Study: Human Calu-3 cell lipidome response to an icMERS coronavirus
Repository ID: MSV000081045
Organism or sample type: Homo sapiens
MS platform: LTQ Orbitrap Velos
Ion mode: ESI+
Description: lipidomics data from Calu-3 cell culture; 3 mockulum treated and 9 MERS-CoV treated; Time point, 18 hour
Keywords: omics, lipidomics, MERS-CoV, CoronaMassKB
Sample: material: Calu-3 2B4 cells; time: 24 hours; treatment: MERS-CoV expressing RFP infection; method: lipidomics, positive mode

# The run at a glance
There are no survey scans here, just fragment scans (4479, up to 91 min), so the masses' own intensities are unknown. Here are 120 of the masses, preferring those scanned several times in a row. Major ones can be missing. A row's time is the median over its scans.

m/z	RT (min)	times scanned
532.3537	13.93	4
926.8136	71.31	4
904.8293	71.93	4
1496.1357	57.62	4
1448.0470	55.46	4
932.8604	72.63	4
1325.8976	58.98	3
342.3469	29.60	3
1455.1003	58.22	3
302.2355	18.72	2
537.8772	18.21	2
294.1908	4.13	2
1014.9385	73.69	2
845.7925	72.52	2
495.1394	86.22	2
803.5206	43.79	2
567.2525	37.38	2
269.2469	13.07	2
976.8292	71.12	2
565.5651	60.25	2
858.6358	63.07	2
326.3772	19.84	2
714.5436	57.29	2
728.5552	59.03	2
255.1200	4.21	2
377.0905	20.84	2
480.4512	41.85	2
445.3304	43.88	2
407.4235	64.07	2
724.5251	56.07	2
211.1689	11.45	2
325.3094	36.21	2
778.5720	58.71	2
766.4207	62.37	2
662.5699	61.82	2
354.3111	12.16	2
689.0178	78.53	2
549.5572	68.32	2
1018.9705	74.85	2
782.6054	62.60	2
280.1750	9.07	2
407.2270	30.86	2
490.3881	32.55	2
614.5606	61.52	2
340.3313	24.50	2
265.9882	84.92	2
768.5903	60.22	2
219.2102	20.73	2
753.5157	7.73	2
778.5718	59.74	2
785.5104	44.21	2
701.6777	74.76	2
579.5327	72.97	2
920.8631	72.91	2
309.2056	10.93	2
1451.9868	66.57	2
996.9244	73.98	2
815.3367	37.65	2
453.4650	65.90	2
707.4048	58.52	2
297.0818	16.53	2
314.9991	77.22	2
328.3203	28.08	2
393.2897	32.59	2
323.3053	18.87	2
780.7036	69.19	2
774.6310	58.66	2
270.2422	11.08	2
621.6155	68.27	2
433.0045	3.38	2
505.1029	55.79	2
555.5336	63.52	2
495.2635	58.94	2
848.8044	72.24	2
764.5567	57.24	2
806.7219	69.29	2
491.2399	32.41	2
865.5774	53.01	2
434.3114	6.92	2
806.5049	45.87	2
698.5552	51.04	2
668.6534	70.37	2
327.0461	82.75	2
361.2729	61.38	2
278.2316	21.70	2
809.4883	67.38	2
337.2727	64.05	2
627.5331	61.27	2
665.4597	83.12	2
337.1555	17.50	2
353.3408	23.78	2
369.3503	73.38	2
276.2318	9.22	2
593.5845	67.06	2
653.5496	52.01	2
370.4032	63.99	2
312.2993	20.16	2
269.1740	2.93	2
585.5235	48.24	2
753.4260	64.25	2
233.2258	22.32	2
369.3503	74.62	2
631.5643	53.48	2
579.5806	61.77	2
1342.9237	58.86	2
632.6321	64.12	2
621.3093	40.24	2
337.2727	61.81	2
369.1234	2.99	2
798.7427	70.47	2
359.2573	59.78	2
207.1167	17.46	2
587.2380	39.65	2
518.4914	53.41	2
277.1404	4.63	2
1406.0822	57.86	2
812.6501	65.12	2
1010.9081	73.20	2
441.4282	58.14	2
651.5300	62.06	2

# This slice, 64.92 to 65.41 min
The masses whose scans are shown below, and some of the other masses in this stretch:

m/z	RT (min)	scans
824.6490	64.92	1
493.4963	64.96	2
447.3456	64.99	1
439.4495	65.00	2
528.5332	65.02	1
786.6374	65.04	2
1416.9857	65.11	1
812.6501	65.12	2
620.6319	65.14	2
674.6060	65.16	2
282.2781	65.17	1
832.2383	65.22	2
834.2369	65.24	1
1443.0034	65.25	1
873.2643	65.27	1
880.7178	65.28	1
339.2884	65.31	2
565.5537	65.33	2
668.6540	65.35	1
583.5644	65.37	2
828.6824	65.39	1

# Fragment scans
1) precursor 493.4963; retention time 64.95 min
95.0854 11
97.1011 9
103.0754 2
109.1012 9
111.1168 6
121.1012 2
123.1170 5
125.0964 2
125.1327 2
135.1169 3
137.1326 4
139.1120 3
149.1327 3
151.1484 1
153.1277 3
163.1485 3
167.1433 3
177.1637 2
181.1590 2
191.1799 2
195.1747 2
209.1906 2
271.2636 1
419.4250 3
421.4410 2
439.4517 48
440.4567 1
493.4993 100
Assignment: Best ion formula, uncertain: C33H65O2+. This scan alone may not settle the call.
Peak assignments: 95.0854 = C7H11+; 97.1011 = C7H13+; 109.1012 = C8H13+; 111.1168 = C8H15+; 123.1170 = C9H15+; 125.0964 = C8H13O+; 125.1327 = C9H17+; 135.1169 = C10H15+; 137.1326 = C10H17+; 139.1120 = C9H15O+; 149.1327 = C11H17+; 153.1277 = C10H17O+; 163.1485 = C12H19+; 167.1433 = C11H19O+; 177.1637 = C13H21+; 181.1590 = C12H21O+; 419.4250 = C29H55O+ (loss of C4H10O); 421.4410 = C29H57O+ (loss of C4H8O); 439.4517 = C29H59O2+ (loss of C4H6); 493.4993 = C33H65O2+ precursor

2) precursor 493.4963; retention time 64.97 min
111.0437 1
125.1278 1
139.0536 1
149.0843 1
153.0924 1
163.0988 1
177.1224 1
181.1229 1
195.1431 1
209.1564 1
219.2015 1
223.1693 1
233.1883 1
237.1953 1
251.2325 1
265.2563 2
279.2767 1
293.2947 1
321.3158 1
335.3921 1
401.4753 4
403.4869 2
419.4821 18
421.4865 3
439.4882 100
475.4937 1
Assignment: Best ion formula, uncertain: C33H65O2+. This scan alone may not settle the call.
Peak assignments: 439.4882 = C30H63O+ (loss of C3H2O)

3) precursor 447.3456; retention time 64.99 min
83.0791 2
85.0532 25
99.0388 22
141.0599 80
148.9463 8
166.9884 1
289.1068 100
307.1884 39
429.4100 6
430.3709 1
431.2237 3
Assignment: Best ion formula, uncertain: C28H47O4+. This scan alone may not settle the call. Some main peaks are unassigned, so the spectrum may be mixed.

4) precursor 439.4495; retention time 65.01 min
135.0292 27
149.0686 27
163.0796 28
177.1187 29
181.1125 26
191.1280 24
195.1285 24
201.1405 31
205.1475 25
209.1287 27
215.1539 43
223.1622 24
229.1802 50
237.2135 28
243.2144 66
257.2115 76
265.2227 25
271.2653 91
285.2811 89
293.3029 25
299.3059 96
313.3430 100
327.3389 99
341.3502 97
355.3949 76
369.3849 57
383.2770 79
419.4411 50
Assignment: Best ion formula, uncertain: C29H59O2+. This scan alone may not settle the call. Some main peaks are unassigned, so the spectrum may be mixed.

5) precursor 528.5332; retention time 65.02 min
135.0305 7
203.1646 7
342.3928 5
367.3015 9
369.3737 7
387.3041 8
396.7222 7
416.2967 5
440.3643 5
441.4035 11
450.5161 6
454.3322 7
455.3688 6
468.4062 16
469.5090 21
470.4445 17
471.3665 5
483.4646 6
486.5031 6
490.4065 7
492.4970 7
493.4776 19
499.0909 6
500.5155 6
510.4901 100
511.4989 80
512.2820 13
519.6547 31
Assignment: Best ion formula, uncertain: C33H70NO3+. This scan alone may not settle the call.

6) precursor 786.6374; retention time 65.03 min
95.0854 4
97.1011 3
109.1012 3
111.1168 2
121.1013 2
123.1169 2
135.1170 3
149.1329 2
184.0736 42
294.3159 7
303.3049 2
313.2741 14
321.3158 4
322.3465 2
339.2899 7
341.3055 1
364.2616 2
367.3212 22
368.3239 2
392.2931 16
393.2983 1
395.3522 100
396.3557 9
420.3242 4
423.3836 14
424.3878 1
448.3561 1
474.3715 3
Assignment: A weak lead: PE O-40:2, C45H88NO7P, [M+H]+.
Peak assignments: 184.0736 = C5H15NO4P+; 294.3159 = C20H40N+; 313.2741 = C19H37O3+; 321.3158 = C22H41O+; 339.2899 = C21H39O3+; 367.3212 = C23H43O3+; 392.2931 = C20H43NO4P+; 395.3522 = C25H47O3+; 423.3836 = C27H51O3+

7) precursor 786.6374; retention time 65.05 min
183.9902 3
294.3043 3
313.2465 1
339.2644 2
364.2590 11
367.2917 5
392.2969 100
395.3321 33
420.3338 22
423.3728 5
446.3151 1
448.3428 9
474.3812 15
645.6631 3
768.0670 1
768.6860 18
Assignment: Best ion formula, uncertain: C45H89NO7P+. This scan alone may not settle the call.

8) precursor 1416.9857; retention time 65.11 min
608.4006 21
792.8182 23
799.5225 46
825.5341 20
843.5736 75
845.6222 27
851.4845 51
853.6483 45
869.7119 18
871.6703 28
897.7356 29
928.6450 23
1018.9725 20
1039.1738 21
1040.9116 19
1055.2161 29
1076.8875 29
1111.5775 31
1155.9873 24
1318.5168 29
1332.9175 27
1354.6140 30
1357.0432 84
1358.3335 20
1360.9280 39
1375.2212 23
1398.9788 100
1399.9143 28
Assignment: Best ion formula, uncertain: C77H144NO17P2+.

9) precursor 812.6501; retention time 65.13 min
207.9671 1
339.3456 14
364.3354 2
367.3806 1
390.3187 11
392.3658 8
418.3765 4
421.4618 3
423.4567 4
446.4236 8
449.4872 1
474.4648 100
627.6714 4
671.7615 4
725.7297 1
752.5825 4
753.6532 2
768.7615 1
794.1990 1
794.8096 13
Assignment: Composition C47H91NO7P+; not identified further. This scan alone may not settle the call.

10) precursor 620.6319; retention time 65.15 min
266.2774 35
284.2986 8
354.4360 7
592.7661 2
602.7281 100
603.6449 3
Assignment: Composition C41H82NO2+; not identified further. This scan alone may not settle the call. Some main peaks are unassigned, so the spectrum may be mixed.

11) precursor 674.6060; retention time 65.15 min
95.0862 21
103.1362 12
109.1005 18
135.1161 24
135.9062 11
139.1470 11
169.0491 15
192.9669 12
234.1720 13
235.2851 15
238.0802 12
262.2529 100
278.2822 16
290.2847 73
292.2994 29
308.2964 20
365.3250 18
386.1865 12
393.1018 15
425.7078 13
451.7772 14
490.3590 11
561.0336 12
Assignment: Best ion formula, uncertain: C43H80NO4+.
Peak assignments: 95.0862 = C7H11+; 109.1005 = C8H13+; 135.1161 = C10H15+; 169.0491 = C8H9O4+; 262.2529 = C18H32N+; 290.2847 = C20H36N+; 292.2994 = C20H38N+; 308.2964 = C20H38NO+

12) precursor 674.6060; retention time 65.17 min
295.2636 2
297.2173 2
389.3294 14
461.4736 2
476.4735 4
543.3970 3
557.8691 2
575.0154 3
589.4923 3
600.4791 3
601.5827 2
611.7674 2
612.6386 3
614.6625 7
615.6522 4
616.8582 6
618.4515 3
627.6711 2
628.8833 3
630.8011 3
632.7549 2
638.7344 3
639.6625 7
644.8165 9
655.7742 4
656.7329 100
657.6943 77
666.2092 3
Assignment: Reads as inorganic or metal-containing ion.

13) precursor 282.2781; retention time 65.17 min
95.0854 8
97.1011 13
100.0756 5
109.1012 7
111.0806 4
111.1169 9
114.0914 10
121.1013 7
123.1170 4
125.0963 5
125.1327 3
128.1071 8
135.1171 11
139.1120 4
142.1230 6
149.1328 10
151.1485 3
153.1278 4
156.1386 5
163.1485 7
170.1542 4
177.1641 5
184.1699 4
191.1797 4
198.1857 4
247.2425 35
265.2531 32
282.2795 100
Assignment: A weak lead: FA 18:1 amide, C18H35NO, [M+H]+.
Peak assignments: 95.0854 = C7H11+ (loss of C11H25NO); 97.1011 = C7H13+ (loss of C11H23NO); 100.0756 = C5H10NO+ (loss of C13H26); 109.1012 = C8H13+ (loss of C10H23NO); 111.0806 = C7H11O+ (loss of C11H25N); 111.1169 = C8H15+ (loss of C10H21NO); 114.0914 = C6H12NO+ (loss of C12H24); 121.1013 = C9H13+; 123.1170 = C9H15+ (loss of C9H21NO); 125.0963 = C8H13O+ (loss of C10H23N); 125.1327 = C9H17+ (loss of C9H19NO); 128.1071 = C7H14NO+ (loss of C11H22); 135.1171 = C10H15+; 139.1120 = C9H15O+ (loss of C9H21N); 142.1230 = C8H16NO+ (loss of C10H20); 149.1328 = C11H17+; 151.1485 = C11H19+ (loss of C7H17NO); 153.1278 = C10H17O+ (loss of C8H19N); 156.1386 = C9H18NO+ (loss of C9H18); 170.1542 = C10H20NO+ (loss of C8H16); 184.1699 = C11H22NO+ (loss of C7H14); 198.1857 = C12H24NO+ (loss of C6H12); 247.2425 = C18H31+ (loss of H2O + NH3); 265.2531 = C18H33O+ (loss of NH3); 282.2795 = C18H36NO+ precursor

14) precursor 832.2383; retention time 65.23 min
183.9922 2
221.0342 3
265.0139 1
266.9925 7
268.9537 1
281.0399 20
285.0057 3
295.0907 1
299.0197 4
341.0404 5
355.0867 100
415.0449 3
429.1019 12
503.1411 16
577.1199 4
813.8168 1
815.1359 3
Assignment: Reads as siloxane background ion. This scan alone may not settle the call.

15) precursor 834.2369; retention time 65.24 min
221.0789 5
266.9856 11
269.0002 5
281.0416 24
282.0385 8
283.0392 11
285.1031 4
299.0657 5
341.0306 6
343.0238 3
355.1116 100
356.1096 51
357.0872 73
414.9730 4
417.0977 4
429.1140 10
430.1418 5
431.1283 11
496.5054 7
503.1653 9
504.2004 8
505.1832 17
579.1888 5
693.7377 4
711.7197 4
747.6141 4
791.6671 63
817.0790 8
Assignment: Reads as siloxane background ion. This scan alone may not settle the call.

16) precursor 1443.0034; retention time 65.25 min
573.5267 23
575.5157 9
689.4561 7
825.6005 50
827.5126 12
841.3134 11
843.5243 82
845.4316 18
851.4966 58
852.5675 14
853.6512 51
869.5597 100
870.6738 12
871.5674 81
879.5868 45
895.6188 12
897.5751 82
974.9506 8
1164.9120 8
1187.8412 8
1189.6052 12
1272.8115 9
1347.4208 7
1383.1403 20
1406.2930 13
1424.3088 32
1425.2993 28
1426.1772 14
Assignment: Best ion formula, uncertain: C79H146NO17P2+. Some main peaks are unassigned, so the spectrum may be mixed.

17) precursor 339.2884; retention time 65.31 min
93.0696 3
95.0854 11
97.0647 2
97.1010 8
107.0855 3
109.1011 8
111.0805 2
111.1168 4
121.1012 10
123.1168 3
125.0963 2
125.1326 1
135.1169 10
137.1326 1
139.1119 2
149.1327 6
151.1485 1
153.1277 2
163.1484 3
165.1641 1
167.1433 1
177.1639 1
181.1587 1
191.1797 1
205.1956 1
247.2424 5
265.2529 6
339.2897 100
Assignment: Likely formula C21H40O4 ([M+H-H2O]+, ion C21H39O3+).
Peak assignments: 93.0696 = C7H9+; 95.0854 = C7H11+; 97.0647 = C6H9O+; 97.1010 = C7H13+; 107.0855 = C8H11+; 109.1011 = C8H13+; 111.0805 = C7H11O+; 111.1168 = C8H15+; 121.1012 = C9H13+; 123.1168 = C9H15+; 125.0963 = C8H13O+; 125.1326 = C9H17+; 135.1169 = C10H15+; 137.1326 = C10H17+; 139.1119 = C9H15O+; 149.1327 = C11H17+ (loss of C10H22O3); 151.1485 = C11H19+ (loss of C10H20O3); 153.1277 = C10H17O+ (loss of C11H22O2); 163.1484 = C12H19+ (loss of C9H20O3); 165.1641 = C12H21+ (loss of C9H18O3); 167.1433 = C11H19O+ (loss of C10H20O2); 177.1639 = C13H21+ (loss of C8H18O3); 181.1587 = C12H21O+ (loss of C9H18O2); 191.1797 = C14H23+ (loss of C7H16O3); 205.1956 = C15H25+ (loss of C6H14O3); 247.2424 = C18H31+ (loss of C3H8O3); 265.2529 = C18H33O+ (loss of C3H6O2); 339.2897 = C21H39O3+ precursor

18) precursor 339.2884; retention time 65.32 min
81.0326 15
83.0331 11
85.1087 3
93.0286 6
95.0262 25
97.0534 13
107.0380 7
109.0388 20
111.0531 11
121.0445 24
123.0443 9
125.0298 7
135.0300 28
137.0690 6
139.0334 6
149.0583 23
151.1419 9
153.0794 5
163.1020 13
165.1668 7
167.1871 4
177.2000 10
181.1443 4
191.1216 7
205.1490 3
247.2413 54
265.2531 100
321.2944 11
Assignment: Likely formula C21H38O3 ([M+H]+, ion C21H39O3+).

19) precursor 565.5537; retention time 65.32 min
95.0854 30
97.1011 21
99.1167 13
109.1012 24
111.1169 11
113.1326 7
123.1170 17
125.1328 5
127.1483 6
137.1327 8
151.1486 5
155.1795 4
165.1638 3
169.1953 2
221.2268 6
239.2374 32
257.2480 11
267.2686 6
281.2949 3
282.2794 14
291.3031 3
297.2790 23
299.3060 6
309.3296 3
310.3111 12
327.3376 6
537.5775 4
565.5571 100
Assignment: Best ion formula, uncertain: C37H73O3+. Another ion of the same compound would help confirm this.
Peak assignments: 95.0854 = C7H11+; 97.1011 = C7H13+; 99.1167 = C7H15+; 109.1012 = C8H13+; 111.1169 = C8H15+; 113.1326 = C8H17+; 123.1170 = C9H15+; 125.1328 = C9H17+; 127.1483 = C9H19+; 137.1327 = C10H17+; 151.1486 = C11H19+; 155.1795 = C11H23+; 165.1638 = C12H21+; 169.1953 = C12H25+; 221.2268 = C16H29+; 239.2374 = C16H31O+; 257.2480 = C16H33O2+; 267.2686 = C18H35O+; 297.2790 = C19H37O2+; 565.5571 = C37H73O3+ precursor

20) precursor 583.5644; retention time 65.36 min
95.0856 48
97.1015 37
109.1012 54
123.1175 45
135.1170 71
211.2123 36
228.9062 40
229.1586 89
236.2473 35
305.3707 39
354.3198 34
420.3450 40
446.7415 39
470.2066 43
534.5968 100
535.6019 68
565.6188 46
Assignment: Best ion formula, uncertain: C37H75O4+. This scan alone may not settle the call.

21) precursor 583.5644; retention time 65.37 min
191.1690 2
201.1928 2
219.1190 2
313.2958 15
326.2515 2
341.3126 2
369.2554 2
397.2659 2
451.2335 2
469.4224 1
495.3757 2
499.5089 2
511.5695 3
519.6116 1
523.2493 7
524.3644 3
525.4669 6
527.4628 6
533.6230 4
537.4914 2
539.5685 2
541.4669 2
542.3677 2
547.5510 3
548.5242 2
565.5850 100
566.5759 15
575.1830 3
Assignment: Best ion formula, uncertain: C37H75O4+. This scan alone may not settle the call.

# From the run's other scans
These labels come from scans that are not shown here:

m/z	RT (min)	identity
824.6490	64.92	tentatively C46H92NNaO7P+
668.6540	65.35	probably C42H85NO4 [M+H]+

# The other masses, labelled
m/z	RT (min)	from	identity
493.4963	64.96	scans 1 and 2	tentatively C33H65O2+
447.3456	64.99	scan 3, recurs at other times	tentatively C28H47O4+ (the spectrum may be mixed) (perhaps background, or a peak's tail)
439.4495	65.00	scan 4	tentatively C29H59O2+ (the spectrum may be mixed)
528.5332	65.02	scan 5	tentatively C33H70NO3+
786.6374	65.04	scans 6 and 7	tentatively PE O-40:2, C45H88NO7P [M+H]+
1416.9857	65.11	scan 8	tentatively C77H144NO17P2+
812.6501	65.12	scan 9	probably C47H91NO7P+
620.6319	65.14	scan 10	probably C41H82NO2+ (the spectrum may be mixed)
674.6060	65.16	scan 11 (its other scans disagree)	tentatively C43H80NO4+
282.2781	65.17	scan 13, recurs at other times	tentatively FA 18:1 amide, C18H35NO [M+H]+, usually a lab contaminant (perhaps background, or a peak's tail)
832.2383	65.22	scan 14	probably a siloxane background ion
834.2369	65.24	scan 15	probably a siloxane background ion
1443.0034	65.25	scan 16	tentatively C79H146NO17P2+ (the spectrum may be mixed)
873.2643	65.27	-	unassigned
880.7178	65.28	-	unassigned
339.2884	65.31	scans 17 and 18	probably C21H40O4 [M+H-H2O]+
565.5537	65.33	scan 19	tentatively C37H73O3+
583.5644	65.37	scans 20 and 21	tentatively C37H75O4+
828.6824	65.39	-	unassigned